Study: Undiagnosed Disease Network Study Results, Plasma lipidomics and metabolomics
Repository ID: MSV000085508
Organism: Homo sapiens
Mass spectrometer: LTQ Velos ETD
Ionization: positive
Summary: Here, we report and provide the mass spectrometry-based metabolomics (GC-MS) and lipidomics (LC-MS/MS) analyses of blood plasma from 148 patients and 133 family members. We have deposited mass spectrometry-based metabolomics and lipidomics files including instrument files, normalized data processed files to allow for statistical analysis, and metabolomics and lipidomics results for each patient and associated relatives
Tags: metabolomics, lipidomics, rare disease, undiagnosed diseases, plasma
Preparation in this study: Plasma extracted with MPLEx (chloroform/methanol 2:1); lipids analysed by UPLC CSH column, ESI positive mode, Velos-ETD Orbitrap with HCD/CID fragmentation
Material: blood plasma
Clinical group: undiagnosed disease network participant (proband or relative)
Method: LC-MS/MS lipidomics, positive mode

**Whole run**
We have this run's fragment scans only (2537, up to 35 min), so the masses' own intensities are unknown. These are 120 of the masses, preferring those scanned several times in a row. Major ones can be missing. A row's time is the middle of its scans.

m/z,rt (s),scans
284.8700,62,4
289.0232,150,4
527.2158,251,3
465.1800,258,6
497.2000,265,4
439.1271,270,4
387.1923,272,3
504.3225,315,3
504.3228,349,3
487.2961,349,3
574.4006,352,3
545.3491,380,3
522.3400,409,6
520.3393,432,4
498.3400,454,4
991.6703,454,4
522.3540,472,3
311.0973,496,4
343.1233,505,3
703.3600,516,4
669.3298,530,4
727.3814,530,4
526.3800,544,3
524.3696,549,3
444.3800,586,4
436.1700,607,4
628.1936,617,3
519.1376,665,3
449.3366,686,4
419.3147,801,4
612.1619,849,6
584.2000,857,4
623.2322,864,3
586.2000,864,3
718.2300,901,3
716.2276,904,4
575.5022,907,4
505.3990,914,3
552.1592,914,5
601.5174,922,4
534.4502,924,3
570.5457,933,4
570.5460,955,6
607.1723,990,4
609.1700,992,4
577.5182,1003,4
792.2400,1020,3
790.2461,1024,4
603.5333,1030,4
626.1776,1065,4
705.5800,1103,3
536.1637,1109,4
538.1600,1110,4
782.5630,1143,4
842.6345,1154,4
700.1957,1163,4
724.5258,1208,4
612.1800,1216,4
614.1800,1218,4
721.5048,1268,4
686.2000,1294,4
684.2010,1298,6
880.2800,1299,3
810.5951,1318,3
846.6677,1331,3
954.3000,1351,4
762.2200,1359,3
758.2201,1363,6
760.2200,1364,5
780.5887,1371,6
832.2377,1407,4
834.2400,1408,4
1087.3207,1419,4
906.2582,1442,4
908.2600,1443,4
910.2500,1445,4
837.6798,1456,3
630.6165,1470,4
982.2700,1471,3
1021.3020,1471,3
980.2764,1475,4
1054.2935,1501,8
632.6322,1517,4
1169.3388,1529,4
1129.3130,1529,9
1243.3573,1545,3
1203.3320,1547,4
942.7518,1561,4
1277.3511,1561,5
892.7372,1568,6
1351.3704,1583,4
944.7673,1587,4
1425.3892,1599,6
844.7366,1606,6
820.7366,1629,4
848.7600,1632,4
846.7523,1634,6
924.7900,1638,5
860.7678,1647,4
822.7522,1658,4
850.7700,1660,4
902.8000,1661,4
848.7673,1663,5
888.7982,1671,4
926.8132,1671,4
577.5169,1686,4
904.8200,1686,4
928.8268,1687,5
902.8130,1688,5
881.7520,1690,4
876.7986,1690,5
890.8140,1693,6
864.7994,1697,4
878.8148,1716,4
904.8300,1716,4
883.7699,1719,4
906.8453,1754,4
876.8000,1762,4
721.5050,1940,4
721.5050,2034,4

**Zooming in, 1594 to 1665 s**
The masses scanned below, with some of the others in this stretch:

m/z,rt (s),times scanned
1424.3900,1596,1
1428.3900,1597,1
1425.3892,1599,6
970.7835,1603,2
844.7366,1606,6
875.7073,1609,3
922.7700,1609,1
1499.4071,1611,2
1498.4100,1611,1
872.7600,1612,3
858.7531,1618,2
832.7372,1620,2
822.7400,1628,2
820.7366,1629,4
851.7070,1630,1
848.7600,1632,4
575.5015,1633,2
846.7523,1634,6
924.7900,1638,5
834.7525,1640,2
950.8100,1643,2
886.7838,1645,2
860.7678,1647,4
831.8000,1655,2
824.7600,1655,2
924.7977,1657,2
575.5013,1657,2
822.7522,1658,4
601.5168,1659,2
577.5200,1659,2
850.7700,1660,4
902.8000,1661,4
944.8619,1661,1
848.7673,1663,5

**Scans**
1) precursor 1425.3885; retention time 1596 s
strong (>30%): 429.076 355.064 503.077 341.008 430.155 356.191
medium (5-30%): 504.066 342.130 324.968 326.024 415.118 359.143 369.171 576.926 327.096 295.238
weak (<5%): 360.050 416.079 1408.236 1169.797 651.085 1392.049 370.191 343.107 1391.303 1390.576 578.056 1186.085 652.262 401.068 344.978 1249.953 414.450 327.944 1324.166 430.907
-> Reads as siloxane background ion. This scan alone may not settle the call. Estimated probability 0.93.

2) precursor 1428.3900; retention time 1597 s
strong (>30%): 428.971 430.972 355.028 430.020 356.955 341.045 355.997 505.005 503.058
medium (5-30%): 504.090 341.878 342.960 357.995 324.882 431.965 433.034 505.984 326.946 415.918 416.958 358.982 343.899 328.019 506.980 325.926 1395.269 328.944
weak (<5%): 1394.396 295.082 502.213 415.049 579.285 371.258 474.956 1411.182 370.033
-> Reads as siloxane background ion. This scan alone may not settle the call. Estimated probability 0.93.

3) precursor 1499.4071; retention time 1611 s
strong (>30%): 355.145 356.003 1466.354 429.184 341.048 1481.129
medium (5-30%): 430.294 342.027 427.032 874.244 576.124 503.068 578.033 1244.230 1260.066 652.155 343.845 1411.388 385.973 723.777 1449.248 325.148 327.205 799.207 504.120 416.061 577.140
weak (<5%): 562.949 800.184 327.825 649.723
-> Reads as siloxane background ion. This scan alone may not settle the call. Estimated probability 0.93.

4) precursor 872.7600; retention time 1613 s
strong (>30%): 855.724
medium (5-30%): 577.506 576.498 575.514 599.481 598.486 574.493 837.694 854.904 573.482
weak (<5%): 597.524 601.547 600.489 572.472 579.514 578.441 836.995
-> Ion formula C55H100NO6+; adduct and structure open. What was isolated is the M+2 isotope of that ion.

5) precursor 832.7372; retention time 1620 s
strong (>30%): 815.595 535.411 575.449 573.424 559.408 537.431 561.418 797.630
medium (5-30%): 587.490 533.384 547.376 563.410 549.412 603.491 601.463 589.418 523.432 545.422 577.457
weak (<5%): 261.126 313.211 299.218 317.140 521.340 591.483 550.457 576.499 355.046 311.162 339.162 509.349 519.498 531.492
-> Ion formula probably C52H98NO6+. Much of the strong signal is not assigned to this ion.

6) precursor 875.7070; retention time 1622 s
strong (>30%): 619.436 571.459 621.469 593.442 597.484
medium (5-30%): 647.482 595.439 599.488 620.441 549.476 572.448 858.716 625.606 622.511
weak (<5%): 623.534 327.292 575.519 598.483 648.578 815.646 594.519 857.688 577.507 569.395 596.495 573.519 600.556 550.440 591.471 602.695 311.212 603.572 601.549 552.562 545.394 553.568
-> Ion formula probably C55H96NaO6+. This scan alone may not settle the call.

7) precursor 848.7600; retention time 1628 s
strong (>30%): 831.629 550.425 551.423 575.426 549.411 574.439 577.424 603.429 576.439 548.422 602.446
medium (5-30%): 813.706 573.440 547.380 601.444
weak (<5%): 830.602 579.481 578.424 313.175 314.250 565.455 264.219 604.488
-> Ion formula probably C53H100NO6+. What was isolated is the M+2 isotope of that ion.

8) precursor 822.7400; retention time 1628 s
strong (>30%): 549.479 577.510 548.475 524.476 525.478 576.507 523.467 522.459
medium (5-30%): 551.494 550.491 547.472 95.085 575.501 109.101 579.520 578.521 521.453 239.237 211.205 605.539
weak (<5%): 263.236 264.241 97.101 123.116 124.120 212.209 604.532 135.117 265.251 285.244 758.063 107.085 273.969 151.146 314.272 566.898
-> Ion formula probably C51H98NO6+. What was isolated is the M+2 isotope of that ion.

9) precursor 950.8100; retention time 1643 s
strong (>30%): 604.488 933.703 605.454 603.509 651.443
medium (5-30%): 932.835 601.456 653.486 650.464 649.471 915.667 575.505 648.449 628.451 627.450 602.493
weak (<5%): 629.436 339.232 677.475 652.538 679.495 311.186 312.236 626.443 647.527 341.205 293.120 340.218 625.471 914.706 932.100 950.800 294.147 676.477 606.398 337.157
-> Ion formula probably C61H108NO6+. This scan alone may not settle the call. Much of the strong signal is not assigned to this ion.

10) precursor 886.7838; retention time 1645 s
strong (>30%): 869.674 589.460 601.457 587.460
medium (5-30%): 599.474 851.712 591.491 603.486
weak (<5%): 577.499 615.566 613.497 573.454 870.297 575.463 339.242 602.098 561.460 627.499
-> Ion formula C56H104NO6+; adduct and structure open. This scan alone may not settle the call. Much of the strong signal is not assigned to this ion.

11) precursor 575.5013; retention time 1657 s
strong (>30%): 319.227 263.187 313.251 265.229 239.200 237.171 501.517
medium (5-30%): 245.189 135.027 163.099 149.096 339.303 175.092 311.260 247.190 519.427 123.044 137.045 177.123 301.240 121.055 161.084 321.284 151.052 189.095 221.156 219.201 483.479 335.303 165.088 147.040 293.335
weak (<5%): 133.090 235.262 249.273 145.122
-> Ion formula probably C37H67O4+. This scan alone may not settle the call.

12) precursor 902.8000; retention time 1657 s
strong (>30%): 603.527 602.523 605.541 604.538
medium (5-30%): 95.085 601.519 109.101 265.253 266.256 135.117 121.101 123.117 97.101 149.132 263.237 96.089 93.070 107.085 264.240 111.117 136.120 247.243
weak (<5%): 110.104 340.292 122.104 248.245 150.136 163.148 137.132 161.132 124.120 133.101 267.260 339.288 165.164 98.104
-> Small ions: 135.117 C10H15+, 123.117 C9H15+, 121.101 C9H13+, 109.101 C8H13+, 95.085 C7H11+.

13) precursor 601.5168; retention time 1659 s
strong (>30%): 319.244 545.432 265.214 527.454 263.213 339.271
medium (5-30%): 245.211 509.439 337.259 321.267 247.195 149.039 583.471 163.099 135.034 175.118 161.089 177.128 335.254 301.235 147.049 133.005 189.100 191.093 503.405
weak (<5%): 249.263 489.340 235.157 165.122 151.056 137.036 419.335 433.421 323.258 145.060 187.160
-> Ion formula probably C39H69O4+. This scan alone may not settle the call. Much of the strong signal is not assigned to this ion.

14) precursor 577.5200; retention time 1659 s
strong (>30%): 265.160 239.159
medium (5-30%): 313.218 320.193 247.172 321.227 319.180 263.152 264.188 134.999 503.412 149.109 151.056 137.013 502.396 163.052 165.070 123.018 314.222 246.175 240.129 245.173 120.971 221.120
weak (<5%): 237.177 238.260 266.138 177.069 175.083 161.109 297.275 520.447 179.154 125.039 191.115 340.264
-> Ion formula C37H69O4+; adduct and structure open. This scan alone may not settle the call.

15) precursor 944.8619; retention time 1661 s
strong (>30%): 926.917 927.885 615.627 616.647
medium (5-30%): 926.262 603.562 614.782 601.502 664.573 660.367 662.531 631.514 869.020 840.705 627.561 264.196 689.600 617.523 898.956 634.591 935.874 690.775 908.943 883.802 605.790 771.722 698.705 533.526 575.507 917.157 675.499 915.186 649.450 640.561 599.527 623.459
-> Ion formula probably C60H114NO6+.

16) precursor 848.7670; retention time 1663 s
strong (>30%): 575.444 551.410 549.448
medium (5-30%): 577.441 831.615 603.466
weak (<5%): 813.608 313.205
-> Ion formula C53H102NO6+; adduct and structure open. This scan alone may not settle the call. Much of the strong signal is not assigned to this ion.

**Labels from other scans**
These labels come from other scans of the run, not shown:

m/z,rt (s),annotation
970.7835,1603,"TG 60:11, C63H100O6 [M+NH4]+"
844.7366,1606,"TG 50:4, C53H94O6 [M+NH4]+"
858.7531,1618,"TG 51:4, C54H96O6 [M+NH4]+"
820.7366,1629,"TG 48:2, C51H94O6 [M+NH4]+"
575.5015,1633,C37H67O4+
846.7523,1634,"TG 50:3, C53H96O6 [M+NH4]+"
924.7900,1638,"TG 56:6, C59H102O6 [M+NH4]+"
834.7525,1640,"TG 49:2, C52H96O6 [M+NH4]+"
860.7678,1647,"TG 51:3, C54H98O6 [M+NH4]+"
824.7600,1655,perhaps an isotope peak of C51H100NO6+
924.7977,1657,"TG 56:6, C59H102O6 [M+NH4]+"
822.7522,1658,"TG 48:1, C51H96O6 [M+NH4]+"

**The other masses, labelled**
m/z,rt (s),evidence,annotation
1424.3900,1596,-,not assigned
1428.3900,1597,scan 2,probably a siloxane background ion
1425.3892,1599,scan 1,probably a siloxane background ion
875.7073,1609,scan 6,tentatively C55H96NaO6+
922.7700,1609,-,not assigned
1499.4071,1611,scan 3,probably a siloxane background ion
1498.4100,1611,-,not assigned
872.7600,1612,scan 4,perhaps an isotope peak of C55H100NO6+
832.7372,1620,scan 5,tentatively C52H98NO6+ (the spectrum may be mixed)
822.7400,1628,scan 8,perhaps an isotope peak of C51H98NO6+
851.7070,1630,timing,probably [M+Na]+ of the molecule that gives 846.7523 (TG 50:3)
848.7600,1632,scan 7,perhaps an isotope peak of C53H100NO6+
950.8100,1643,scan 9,tentatively C61H108NO6+ (the spectrum may be mixed)
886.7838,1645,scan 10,probably C56H104NO6+ (the spectrum may be mixed)
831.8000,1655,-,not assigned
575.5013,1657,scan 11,tentatively C37H67O4+
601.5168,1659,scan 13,tentatively C39H69O4+ (the spectrum may be mixed)
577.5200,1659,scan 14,probably C37H69O4+
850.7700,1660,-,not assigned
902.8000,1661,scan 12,not assigned
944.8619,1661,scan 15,tentatively C60H114NO6+
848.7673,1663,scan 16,probably C53H102NO6+ (the spectrum may be mixed)

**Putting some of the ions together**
- At 1634 s, 2 masses probably come from one molecule, TG 50:3 (C53H96O6): 846.7523 [M+NH4]+ and 851.7070 [M+Na]+.